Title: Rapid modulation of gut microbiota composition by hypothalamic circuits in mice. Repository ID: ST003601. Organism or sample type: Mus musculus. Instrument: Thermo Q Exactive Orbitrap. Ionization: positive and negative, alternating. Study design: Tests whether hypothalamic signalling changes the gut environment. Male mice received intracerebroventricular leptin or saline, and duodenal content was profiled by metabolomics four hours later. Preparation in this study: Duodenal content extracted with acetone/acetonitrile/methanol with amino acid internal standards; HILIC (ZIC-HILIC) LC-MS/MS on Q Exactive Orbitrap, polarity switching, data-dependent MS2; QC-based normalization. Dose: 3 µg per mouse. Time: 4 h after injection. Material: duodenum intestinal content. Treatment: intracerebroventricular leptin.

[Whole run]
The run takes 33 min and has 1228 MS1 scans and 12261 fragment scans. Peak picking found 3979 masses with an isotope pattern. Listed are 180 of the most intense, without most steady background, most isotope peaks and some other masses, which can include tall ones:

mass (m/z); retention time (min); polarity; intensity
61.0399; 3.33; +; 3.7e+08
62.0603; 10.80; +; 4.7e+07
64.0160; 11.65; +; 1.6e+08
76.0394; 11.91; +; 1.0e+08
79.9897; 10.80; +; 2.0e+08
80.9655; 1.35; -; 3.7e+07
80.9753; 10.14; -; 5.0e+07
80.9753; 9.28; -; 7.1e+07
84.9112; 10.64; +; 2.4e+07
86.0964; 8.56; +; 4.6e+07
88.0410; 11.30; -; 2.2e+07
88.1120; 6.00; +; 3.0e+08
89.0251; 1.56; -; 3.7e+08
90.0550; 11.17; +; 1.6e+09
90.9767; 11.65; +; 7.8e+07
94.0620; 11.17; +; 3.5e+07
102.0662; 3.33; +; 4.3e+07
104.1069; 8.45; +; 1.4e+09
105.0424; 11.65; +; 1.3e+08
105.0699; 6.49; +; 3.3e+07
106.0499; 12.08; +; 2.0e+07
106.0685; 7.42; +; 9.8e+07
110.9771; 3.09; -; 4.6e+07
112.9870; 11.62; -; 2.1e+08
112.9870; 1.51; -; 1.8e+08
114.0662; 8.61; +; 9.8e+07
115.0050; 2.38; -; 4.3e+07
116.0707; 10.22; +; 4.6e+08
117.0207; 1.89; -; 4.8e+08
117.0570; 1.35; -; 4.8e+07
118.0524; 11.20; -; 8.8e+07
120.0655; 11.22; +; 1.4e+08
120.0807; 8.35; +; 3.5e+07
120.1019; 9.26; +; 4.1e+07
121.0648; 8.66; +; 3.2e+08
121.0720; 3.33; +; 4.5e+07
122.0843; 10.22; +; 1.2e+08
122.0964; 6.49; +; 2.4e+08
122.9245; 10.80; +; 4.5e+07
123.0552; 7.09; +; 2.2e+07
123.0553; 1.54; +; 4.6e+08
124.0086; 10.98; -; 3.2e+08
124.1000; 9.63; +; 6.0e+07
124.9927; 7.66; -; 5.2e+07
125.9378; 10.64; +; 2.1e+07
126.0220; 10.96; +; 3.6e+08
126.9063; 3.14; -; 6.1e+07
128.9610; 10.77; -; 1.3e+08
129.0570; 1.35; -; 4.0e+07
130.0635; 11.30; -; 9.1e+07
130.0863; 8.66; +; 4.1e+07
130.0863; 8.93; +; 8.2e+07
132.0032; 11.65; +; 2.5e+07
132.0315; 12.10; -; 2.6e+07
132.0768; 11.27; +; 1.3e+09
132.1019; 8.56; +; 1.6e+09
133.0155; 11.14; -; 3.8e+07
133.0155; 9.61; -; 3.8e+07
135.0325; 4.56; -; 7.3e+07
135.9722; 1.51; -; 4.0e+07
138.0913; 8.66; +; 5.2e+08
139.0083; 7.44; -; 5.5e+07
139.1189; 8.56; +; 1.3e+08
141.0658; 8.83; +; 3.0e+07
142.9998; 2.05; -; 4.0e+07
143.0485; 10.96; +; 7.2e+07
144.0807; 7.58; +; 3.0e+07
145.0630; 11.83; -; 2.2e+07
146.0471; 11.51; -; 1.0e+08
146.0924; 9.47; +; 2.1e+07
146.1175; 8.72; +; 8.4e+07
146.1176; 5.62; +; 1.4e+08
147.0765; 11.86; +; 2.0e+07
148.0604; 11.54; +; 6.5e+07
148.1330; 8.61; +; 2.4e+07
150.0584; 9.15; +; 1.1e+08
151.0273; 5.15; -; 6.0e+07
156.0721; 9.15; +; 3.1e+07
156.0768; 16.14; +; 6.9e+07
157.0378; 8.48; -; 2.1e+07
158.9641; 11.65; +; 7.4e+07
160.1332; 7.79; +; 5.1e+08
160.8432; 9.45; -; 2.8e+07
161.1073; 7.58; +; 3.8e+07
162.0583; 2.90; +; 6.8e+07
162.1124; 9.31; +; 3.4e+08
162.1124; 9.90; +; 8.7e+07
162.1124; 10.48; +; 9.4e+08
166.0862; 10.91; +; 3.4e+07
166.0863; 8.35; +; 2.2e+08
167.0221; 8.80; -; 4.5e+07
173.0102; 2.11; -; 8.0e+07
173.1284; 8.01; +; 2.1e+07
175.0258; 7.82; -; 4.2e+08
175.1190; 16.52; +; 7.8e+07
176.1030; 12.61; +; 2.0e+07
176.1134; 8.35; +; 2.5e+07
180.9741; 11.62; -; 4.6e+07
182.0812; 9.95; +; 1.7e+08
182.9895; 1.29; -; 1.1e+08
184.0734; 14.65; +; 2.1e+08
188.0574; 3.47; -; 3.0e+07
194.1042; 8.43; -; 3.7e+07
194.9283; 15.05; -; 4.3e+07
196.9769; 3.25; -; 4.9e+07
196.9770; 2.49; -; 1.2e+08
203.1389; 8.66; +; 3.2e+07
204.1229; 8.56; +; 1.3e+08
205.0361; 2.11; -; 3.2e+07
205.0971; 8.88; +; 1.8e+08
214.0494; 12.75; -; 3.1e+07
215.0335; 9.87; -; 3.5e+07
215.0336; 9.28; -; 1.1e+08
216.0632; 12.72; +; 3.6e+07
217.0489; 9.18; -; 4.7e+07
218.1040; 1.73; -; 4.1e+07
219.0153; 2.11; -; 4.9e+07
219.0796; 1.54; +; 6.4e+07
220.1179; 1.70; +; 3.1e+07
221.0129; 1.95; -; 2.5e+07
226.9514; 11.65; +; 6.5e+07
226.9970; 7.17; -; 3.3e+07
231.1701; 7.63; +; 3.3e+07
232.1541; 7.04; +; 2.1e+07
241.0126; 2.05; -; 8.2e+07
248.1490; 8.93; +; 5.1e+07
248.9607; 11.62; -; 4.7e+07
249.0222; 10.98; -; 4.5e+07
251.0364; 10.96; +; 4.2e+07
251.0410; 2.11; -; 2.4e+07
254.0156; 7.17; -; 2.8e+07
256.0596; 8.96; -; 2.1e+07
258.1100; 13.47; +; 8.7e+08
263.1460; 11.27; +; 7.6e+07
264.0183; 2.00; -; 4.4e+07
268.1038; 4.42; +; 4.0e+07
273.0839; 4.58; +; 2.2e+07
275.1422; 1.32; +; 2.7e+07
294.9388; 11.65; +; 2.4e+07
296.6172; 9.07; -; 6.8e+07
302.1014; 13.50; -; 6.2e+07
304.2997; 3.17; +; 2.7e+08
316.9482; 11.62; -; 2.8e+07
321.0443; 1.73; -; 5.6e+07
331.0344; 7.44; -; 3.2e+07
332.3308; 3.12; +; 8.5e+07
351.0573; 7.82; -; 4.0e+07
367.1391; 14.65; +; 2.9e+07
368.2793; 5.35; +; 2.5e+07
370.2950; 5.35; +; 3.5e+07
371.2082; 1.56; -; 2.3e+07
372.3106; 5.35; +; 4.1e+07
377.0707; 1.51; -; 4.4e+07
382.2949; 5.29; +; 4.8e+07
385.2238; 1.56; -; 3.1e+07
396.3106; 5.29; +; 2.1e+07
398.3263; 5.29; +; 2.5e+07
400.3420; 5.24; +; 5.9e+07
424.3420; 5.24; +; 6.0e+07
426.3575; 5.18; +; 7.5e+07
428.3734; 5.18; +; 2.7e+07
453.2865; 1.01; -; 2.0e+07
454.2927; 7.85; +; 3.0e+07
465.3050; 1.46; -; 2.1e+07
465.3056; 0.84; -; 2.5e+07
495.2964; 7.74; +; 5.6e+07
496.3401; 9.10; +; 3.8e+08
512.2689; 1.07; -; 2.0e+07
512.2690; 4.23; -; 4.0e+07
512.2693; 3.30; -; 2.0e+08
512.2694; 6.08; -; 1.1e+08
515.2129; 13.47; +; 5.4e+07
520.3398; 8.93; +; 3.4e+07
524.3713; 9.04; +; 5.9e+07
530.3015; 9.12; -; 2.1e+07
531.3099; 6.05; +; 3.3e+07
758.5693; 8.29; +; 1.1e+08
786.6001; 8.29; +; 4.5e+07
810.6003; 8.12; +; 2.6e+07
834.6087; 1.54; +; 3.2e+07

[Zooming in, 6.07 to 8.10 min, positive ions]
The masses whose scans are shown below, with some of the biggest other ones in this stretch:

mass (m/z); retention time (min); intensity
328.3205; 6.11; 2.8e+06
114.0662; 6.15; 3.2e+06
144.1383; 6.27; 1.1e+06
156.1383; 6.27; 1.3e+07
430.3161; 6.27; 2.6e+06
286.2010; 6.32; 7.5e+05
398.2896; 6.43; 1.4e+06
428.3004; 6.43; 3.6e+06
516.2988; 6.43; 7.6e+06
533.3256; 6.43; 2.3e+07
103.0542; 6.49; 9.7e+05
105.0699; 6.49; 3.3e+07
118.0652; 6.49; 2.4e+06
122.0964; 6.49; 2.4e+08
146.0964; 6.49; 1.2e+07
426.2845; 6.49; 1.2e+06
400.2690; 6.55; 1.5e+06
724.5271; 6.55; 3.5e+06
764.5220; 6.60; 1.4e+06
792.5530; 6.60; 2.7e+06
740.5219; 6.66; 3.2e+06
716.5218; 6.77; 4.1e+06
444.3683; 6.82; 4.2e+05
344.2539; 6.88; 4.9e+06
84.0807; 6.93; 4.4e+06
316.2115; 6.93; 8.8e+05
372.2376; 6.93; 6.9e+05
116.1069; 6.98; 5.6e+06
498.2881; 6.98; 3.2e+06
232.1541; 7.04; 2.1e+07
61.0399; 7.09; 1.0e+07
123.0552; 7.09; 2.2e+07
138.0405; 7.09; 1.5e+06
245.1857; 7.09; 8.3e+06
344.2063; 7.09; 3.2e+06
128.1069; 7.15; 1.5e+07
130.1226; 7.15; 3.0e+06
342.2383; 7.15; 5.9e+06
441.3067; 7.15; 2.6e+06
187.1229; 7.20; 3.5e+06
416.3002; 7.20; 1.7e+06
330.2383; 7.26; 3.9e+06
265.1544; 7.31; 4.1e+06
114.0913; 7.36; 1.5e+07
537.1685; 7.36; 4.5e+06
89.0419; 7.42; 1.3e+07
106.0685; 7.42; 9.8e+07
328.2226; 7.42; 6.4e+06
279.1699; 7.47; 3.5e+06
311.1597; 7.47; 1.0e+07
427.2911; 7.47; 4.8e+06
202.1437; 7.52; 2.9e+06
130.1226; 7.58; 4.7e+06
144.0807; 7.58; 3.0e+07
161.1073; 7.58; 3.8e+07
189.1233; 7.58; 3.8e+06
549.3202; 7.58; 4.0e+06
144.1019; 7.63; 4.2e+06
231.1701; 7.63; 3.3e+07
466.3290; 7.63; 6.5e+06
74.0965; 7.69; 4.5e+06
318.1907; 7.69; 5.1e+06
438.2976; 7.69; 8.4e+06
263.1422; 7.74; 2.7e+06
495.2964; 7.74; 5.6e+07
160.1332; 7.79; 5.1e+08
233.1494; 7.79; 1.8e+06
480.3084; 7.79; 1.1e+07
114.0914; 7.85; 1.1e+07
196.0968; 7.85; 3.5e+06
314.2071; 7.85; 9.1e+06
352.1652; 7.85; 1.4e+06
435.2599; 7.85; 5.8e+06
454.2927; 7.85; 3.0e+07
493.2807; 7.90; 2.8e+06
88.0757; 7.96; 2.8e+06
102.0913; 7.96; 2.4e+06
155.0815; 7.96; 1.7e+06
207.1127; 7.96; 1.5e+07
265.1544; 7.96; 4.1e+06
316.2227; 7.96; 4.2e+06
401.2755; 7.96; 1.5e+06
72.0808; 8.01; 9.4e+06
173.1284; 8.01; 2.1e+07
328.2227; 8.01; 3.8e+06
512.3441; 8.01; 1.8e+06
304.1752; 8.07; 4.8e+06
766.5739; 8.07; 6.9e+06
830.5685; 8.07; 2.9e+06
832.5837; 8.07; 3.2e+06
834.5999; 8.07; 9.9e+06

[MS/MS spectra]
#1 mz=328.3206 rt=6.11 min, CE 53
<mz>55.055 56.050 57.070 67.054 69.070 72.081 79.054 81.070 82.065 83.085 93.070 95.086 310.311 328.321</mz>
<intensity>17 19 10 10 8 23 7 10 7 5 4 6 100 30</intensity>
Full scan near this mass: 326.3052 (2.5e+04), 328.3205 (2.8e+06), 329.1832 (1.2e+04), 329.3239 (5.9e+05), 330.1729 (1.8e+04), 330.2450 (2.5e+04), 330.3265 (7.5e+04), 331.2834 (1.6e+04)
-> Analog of SPB 17:1;O2; mass difference +42.0470, +C3H6. So [M+H]+ of C20H41NO2. Treat the relationship as a lead only.

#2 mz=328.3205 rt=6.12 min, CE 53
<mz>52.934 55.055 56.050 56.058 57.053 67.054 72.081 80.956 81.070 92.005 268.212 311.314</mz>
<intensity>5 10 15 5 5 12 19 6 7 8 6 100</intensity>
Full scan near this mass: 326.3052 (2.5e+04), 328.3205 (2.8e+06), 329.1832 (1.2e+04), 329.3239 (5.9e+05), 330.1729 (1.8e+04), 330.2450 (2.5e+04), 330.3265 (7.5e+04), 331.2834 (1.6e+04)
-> Ion formula C20H42NO2+; adduct and structure open. This scan alone may not settle the call. Some main peaks are unassigned, so the spectrum may be mixed.

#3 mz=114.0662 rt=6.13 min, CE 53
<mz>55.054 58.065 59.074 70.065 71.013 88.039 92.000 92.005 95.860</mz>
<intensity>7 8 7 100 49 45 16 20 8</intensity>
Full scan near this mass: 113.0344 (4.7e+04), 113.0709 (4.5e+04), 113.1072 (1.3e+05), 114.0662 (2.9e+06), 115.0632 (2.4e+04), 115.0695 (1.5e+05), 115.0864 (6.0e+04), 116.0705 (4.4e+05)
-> Ion C4H8N3O+, likely [M+H]+ of C4H7N3O; structure open. Some main peaks are unassigned, so the spectrum may be mixed.

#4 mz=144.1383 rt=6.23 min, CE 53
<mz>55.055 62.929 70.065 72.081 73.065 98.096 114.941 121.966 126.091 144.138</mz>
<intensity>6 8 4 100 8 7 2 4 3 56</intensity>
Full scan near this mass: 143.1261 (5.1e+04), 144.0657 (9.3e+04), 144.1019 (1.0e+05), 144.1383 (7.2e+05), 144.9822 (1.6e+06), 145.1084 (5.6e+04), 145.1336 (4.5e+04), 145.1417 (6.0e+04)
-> Ion C8H18NO+, likely [M+H]+ of C8H17NO; structure open.

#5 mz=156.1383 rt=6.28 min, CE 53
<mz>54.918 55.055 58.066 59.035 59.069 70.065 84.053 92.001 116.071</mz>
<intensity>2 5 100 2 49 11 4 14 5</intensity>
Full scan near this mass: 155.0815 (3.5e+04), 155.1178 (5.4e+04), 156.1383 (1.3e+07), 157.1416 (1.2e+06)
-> Likely Triacetonamine, CC1(C)CC(=O)CC(C)(C)N1 (C9H17NO, [M+H]+).
Candidates for C9H17NO [M+H]+, with the chance of each:
  Triacetonamine, CC1(C)CC(=O)CC(C)(C)N1 (86%)
  something else (14%)

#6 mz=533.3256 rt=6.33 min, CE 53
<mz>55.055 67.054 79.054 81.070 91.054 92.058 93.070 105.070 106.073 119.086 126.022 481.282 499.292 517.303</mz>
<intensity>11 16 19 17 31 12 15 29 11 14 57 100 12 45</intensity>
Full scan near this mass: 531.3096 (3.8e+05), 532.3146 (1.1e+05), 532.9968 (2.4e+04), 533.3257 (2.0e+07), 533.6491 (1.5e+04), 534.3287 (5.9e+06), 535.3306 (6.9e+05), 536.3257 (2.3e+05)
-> Best ion formula, uncertain: C26H49N2O7S+.

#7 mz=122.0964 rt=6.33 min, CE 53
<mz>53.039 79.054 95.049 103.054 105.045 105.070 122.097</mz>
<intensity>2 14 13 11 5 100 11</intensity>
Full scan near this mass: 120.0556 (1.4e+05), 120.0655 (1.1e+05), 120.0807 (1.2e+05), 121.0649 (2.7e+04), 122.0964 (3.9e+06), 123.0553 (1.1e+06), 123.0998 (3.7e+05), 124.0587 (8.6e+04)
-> [M+H]+, C8H11N, NCCc1ccccc1, Phenethylamine [level 2]. Class: Benzenoids / Benzene and substituted derivatives.

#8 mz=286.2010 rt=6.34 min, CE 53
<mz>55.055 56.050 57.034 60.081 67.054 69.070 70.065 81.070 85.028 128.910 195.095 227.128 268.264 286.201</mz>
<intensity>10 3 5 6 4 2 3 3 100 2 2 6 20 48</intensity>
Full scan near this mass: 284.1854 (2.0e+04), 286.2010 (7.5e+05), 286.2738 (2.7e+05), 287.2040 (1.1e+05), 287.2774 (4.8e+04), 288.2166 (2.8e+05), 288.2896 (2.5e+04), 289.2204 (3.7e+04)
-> acylcarnitine; CAR 8:1; C15H27NO4; [M+H]+.

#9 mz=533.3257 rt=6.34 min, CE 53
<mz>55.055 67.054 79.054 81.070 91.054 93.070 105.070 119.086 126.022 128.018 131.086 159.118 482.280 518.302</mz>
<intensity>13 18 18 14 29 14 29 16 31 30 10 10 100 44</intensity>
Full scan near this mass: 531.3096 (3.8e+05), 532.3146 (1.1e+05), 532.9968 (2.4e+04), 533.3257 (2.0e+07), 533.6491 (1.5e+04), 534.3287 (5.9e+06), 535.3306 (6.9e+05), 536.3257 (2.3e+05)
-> Best ion formula, uncertain: C26H49N2O7S+.

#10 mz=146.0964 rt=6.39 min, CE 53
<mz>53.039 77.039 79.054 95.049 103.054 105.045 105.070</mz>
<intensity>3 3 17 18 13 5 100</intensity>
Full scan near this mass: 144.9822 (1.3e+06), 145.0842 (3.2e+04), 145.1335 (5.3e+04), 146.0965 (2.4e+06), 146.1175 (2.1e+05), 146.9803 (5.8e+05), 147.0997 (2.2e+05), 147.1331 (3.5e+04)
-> Ion formula C10H12N+; adduct and structure open.

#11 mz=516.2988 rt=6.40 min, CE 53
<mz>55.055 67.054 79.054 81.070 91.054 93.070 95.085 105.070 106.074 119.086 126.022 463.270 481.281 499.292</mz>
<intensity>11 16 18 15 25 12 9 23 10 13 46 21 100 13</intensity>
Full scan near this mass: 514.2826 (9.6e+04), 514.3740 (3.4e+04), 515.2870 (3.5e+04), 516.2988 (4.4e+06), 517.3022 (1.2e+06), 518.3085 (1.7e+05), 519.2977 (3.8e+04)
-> Ion formula C26H46NO7S+; adduct and structure open.

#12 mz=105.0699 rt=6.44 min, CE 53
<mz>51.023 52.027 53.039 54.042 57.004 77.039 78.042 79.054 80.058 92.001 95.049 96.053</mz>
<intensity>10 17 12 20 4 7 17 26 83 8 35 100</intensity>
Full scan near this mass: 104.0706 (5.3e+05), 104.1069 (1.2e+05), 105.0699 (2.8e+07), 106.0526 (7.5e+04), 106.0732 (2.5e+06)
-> Appears at about the same time as scan 7, and together they fit one molecule, C8H11N, as [M+H]+ there and [M+H-NH3]+ here. The ion is then C8H9+.

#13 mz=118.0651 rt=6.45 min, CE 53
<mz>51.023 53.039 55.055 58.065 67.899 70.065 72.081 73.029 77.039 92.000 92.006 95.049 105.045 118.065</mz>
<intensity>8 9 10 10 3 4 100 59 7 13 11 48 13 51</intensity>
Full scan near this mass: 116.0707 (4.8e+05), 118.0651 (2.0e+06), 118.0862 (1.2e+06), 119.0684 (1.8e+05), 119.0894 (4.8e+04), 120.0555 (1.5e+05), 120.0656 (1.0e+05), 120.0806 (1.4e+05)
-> Best ion formula, uncertain: C8H8N+. This spectrum alone may not be enough to confirm it. Some main peaks are unassigned, so the spectrum may be mixed.

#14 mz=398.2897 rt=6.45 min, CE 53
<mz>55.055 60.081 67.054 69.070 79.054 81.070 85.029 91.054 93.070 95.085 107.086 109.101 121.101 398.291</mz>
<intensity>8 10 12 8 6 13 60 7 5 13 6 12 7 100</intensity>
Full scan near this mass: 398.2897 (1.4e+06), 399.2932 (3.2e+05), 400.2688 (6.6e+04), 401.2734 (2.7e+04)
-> CAR 15:2;O, C22H39NO5, [M+H]+; acylcarnitine by its class-specific fragments. Only the carbons, unsaturation and extra oxygens of the chain are known.

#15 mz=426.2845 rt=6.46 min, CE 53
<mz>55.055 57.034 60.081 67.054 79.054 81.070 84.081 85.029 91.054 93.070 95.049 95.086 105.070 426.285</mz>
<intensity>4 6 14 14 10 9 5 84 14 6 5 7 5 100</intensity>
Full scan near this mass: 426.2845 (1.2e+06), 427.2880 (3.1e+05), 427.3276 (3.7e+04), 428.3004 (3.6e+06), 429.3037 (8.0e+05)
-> Fragment formulas: 91.054 C7H7+, 85.029 C4H5O2+. CAR 16:3;O2, C23H39NO6, [M+H]+; acylcarnitine by its class-specific fragments.

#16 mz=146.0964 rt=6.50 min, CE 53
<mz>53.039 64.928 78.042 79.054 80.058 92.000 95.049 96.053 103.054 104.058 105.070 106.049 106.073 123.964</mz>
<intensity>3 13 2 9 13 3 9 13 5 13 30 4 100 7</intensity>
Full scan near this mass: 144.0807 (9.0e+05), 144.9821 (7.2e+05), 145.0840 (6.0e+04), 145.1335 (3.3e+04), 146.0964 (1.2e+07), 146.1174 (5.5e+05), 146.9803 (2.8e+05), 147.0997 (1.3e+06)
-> Best ion formula, uncertain: C10H12N+. Some main peaks are unassigned, so the spectrum may be mixed.

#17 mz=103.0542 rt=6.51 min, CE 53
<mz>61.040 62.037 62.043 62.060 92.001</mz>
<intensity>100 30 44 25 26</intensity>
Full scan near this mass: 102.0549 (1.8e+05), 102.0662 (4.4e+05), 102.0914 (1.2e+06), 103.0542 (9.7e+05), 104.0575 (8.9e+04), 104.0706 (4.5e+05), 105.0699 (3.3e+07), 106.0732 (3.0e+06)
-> Appears at about the same time as scan 10, whose fragments include this mass, so it may be a piece formed before the scan. Without that clue: Ion formula C8H7+; adduct and structure open. May be an in-source fragment. Some main peaks are unassigned, so the spectrum may be mixed.

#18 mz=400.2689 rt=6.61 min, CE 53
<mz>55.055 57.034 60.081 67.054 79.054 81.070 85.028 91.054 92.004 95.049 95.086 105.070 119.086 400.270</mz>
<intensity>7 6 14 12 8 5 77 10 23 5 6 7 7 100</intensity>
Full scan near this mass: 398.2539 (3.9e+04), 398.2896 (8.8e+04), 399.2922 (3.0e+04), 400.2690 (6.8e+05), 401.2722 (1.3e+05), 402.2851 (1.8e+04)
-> acylcarnitine; CAR 14:2;O2; C21H37NO6; [M+H]+. Only the carbons, unsaturation and extra oxygens of the chain are known.

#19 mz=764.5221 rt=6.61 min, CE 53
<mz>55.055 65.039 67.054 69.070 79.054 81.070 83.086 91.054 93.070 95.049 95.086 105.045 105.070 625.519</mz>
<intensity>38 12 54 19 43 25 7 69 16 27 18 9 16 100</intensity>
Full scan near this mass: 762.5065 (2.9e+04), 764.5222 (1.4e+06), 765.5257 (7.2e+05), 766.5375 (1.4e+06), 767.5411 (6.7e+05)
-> Best ion formula, uncertain: C43H75NO8P+.

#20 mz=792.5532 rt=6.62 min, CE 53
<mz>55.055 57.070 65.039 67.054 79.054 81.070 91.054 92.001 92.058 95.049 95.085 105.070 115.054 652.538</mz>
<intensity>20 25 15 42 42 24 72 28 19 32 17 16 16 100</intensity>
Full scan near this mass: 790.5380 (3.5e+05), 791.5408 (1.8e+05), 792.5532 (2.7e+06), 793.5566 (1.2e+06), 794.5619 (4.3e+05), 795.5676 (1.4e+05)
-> Peaks explained: 91.054 C7H7+, 67.054 C5H7+. Best ion formula, uncertain: C45H79NO8P+.

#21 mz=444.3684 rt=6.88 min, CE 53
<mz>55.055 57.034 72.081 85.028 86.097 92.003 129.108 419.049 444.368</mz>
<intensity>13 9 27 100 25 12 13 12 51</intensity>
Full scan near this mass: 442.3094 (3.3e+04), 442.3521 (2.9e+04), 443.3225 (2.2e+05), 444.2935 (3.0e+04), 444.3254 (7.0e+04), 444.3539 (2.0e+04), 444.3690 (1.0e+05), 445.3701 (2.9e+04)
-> Peaks explained: 85.028 C4H5O2+, 72.081 C4H10N+. Tentatively the lipid CAR 18:0;O (C25H49NO5, [M+H]+). The spectrum may be mixed.

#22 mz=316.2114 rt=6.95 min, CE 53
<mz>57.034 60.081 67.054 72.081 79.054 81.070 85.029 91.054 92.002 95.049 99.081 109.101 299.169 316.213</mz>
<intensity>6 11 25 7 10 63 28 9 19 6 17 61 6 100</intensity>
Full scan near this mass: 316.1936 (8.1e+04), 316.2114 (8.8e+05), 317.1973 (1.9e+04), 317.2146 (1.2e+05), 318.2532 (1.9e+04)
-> Lipid: CAR 9:1;O (C16H29NO5, [M+H]+).

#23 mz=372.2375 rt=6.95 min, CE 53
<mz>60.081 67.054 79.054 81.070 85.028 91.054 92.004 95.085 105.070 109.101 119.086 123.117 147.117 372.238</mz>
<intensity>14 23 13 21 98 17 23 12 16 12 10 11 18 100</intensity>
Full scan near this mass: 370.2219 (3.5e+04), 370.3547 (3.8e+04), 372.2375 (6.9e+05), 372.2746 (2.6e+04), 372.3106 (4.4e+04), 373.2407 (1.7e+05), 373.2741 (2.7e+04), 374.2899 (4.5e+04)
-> [M+H]+ of CAR 12:2;O2, C19H33NO6 (rule-based lipid annotation).

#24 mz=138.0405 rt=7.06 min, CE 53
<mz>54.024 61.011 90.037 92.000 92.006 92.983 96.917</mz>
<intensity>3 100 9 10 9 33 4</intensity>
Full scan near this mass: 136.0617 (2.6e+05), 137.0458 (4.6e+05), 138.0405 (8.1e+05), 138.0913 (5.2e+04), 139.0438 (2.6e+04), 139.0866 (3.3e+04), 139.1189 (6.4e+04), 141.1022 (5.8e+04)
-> Ion formula C4H12NS2+; adduct and structure open.

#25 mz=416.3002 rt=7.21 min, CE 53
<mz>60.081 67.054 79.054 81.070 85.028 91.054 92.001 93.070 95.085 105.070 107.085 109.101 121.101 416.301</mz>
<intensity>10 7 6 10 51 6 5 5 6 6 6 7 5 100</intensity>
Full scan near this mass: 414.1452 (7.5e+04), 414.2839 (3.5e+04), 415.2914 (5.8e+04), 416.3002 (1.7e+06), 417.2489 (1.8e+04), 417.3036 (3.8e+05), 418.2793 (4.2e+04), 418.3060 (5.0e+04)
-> Peaks explained: 109.101 C8H13+, 95.085 C7H11+, 85.028 C4H5O2+, 81.070 C6H9+, 67.054 C5H7+, 60.081 C3H10N+. Level 3: CAR 15:1;O2 | C22H41NO6 | [M+H]+.

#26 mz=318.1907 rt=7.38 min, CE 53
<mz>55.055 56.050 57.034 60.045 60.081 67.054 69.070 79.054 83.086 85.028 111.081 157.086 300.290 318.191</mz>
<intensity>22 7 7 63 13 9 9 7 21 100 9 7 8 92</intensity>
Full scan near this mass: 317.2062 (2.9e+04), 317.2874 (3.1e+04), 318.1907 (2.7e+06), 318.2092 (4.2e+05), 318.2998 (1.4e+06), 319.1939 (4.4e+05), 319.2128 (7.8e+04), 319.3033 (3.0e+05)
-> Fragments are those of a acylcarnitine. Mass fits CAR 8:1;O2, C15H27NO6, as [M+H]+.

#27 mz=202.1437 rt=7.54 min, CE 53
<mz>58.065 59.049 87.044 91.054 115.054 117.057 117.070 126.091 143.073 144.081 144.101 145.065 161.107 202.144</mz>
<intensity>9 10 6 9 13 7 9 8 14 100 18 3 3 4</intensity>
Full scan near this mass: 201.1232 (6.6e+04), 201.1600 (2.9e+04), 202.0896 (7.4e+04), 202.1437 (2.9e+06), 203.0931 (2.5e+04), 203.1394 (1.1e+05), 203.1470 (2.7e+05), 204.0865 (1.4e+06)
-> Best ion formula, uncertain: C10H20NO3+. This spectrum alone may not be enough to confirm it. Some main peaks are unassigned, so the spectrum may be mixed.

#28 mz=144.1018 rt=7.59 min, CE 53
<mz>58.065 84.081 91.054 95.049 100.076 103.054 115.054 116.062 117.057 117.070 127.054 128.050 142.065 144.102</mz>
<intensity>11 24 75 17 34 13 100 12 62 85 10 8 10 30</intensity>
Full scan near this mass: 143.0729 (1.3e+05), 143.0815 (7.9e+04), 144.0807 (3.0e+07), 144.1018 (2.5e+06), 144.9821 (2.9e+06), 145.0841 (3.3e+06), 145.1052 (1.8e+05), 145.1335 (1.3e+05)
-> Fragments: 100.076 C5H10NO+, 95.049 C6H7O+, 91.054 C7H7+, 84.081 C5H10N+. Ion formula C7H14NO2+; adduct and structure open. The spectrum may be mixed.

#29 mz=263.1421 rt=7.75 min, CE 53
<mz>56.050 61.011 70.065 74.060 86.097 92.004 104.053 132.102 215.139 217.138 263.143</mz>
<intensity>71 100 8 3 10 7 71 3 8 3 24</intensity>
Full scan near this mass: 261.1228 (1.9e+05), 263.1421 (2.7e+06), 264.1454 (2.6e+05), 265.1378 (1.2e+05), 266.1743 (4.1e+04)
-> Ion C11H23N2O3S+, likely [M+H]+ of C11H22N2O3S; structure open. Class: Carboxylic acids and derivatives.

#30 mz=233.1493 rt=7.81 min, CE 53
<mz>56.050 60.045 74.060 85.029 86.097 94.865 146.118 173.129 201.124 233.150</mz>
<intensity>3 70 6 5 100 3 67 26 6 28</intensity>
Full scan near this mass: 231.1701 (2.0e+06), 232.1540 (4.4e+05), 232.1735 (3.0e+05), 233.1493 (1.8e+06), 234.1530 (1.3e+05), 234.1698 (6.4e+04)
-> Assigned product ions: 173.129 C8H17N2O2+, 146.118 C7H16NO2+, 86.097 C5H12N+, 60.045 C2H6NO+. Ion C10H21N2O4+, likely [M+H]+ of C10H20N2O4; structure open. Class: Carboxylic acids and derivatives.
Candidates for C10H20N2O4 [M+H]+, with the chance of each:
  CCC(C)C(NC(=O)C(N)CO)C(=O)OC (in silico) (12%)
  something else (88%)

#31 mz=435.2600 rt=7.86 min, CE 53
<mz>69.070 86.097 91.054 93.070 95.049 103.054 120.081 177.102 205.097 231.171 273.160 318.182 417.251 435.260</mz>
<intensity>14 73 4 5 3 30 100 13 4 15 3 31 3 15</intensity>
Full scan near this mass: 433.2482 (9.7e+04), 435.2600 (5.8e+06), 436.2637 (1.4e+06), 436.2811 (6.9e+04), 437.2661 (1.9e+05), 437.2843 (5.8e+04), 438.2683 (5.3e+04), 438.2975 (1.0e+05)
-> Ion C22H35N4O5+, likely [M+H]+ of C22H34N4O5; structure open. Class: Polypeptides.
Candidates for C22H34N4O5 [M+H]+, with the chance of each:
  CCC(C)C(NC(=O)CNC(=O)C(N)Cc1ccccc1)C(=O)NC(C(=O)O)C(C)C (in silico) (6%)
  CCC(C)C(NC(=O)C(Cc1ccccc1)NC(=O)CN)C(=O)NC(C(=O)O)C(C)C (in silico) (5%)
  something else (89%)

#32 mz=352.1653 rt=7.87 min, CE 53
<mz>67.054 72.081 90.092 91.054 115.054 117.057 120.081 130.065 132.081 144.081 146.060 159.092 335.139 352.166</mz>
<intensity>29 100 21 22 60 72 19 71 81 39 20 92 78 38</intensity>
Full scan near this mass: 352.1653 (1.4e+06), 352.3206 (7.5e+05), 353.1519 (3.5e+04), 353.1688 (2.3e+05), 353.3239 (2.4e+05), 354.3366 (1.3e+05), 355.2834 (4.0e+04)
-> [M+H]+ of C20H21N3O3; probably Trp-Phe, NC(Cc1c[nH]c2ccccc12)C(=O)NC(Cc1ccccc1)C(=O)O or a near isomer. Class: Carboxylic acids and derivatives.

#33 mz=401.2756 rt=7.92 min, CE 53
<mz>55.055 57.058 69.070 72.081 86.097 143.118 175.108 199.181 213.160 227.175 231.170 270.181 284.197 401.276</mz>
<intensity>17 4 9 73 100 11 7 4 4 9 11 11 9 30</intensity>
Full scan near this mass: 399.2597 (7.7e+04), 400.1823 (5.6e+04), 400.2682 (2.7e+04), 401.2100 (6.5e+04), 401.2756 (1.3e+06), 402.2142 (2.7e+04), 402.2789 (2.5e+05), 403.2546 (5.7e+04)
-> Ion C19H37N4O5+, likely [M+H]+ of C19H36N4O5; structure open.

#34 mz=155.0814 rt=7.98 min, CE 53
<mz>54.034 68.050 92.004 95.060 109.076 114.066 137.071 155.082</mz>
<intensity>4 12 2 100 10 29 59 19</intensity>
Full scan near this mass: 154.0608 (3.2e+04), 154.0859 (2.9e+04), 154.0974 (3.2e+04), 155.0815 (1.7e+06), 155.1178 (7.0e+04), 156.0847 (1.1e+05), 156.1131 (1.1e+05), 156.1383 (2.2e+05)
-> Ion C7H11N2O2+, likely [M+H]+ of C7H10N2O2; structure open.
Candidates for C7H10N2O2 [M+H]+, with the chance of each:
  3-(1-methylimidazol-4-yl)propanoic acid, Cn1cnc(CCC(=O)O)c1 (23%)
  something else (77%)

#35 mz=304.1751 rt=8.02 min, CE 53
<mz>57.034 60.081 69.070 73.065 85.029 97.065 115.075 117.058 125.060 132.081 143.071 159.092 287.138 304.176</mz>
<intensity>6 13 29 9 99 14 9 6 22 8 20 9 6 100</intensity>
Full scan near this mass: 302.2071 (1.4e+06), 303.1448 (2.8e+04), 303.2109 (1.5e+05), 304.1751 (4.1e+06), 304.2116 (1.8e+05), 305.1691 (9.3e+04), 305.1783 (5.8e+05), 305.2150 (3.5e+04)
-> [M+H]+ of CAR 7:1;O2, C14H25NO6 (rule-based lipid annotation).

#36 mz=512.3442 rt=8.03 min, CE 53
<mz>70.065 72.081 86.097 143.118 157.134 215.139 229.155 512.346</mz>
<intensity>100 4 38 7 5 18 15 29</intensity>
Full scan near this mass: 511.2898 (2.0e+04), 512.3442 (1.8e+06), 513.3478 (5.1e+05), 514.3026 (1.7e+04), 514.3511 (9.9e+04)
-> Assigned product ions: 215.139 C10H19N2O3+, 86.097 C5H12N+, 70.065 C4H8N+. Ion formula C25H46N5O6+; adduct and structure open. Class: Polypeptides.

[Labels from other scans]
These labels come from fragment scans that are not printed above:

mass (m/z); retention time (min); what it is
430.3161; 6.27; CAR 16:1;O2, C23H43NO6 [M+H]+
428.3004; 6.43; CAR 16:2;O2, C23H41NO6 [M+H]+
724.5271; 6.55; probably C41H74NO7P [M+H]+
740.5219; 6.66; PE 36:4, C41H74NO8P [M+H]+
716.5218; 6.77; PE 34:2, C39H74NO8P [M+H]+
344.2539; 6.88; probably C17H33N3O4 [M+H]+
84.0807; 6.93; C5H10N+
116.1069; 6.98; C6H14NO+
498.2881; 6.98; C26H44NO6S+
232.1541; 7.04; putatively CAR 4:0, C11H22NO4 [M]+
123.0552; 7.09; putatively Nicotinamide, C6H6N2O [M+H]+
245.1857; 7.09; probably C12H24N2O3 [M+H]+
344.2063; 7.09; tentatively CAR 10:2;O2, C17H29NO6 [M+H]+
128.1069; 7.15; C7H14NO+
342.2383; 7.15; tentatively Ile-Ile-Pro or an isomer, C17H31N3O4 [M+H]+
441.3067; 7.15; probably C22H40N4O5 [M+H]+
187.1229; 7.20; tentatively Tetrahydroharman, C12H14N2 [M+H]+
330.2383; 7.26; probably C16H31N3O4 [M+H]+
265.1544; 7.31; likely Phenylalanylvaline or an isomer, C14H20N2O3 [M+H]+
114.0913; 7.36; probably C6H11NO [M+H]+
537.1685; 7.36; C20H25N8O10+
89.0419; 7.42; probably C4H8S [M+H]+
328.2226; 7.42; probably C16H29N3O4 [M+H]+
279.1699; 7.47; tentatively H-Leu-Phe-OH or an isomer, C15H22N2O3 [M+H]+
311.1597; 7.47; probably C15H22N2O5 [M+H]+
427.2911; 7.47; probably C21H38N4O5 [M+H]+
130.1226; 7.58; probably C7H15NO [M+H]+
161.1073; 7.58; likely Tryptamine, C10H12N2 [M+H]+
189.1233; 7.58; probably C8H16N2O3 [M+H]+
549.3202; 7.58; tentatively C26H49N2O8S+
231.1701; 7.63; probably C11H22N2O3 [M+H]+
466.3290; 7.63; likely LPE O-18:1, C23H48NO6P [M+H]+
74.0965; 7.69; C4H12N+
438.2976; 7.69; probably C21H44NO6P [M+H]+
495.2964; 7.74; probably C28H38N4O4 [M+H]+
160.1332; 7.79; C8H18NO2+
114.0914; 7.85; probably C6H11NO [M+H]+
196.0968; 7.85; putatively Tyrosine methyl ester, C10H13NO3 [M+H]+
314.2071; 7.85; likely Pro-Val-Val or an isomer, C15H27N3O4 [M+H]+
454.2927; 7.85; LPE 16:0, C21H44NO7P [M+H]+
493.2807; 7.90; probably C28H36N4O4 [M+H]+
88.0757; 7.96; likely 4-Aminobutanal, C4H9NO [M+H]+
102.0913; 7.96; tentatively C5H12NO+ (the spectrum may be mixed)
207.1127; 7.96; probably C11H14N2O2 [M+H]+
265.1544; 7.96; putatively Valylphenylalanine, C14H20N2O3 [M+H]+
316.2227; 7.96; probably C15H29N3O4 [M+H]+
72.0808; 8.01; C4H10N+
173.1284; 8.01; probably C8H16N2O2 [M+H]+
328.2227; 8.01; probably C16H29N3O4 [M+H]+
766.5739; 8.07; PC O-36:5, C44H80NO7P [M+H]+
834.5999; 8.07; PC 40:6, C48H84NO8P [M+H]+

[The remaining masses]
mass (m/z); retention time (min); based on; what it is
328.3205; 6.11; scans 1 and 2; probably C20H41NO2 [M+H]+
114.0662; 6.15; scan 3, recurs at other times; probably C4H7N3O [M+H]+ (the spectrum may be mixed) (perhaps background, or a peak's tail)
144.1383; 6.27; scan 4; probably C8H17NO [M+H]+
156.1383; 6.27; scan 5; likely Triacetonamine, C9H17NO [M+H]+, usually a lab contaminant
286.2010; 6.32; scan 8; CAR 8:1, C15H27NO4 [M+H]+
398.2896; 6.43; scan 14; CAR 15:2;O, C22H39NO5 [M+H]+
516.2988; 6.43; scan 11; C26H46NO7S+
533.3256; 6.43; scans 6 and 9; tentatively C26H49N2O7S+
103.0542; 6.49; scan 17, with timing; C8H7+, probably an in-source fragment of the molecule that gives 146.0964 (C10H12N+)
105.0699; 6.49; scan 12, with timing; probably [M+H-NH3]+ of the molecule that gives 122.0964 (putatively Phenethylamine)
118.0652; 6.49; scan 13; tentatively C8H8N+ (the spectrum may be mixed)
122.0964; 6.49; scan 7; putatively Phenethylamine, C8H11N [M+H]+
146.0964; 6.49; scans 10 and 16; C10H12N+
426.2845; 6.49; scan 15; CAR 16:3;O2, C23H39NO6 [M+H]+
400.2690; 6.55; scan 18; CAR 14:2;O2, C21H37NO6 [M+H]+
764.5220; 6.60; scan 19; tentatively C43H75NO8P+
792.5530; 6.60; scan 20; tentatively C45H79NO8P+
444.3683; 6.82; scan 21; tentatively CAR 18:0;O, C25H49NO5 [M+H]+ (the spectrum may be mixed)
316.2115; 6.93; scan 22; CAR 9:1;O, C16H29NO5 [M+H]+
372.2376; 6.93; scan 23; CAR 12:2;O2, C19H33NO6 [M+H]+
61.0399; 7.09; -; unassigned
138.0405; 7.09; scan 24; C4H12NS2+
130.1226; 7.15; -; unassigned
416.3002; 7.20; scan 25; CAR 15:1;O2, C22H41NO6 [M+H]+
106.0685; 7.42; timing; probably [M+NH4]+ of the molecule that gives 89.0419 (C4H8S)
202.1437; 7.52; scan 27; tentatively C10H20NO3+ (the spectrum may be mixed)
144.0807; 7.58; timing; probably [M+H-NH3]+ of the molecule that gives 161.1073 (likely Tryptamine)
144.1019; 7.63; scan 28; probably C7H14NO2+ (the spectrum may be mixed)
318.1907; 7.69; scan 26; CAR 8:1;O2, C15H27NO6 [M+H]+
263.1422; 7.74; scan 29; probably C11H22N2O3S [M+H]+
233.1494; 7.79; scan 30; probably C10H20N2O4 [M+H]+
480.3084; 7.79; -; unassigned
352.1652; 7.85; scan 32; likely Trp-Phe or an isomer, C20H21N3O3 [M+H]+
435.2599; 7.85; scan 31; probably C22H34N4O5 [M+H]+
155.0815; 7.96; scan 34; probably C7H10N2O2 [M+H]+
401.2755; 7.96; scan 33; probably C19H36N4O5 [M+H]+
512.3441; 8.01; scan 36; C25H46N5O6+
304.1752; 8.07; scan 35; CAR 7:1;O2, C14H25NO6 [M+H]+
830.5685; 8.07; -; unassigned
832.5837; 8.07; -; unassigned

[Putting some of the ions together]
- At 6.49 min, 2 masses probably come from one molecule, putatively Phenethylamine (C8H11N): 122.0964 [M+H]+ and 105.0699 [M+H-NH3]+.
- At 7.42 min, 2 masses probably come from one molecule, C4H8S: 89.0419 [M+H]+ and 106.0685 [M+NH4]+.
- At 7.58 min, 2 masses probably come from one molecule, likely Tryptamine (C10H12N2): 161.1073 [M+H]+ and 144.0807 [M+H-NH3]+.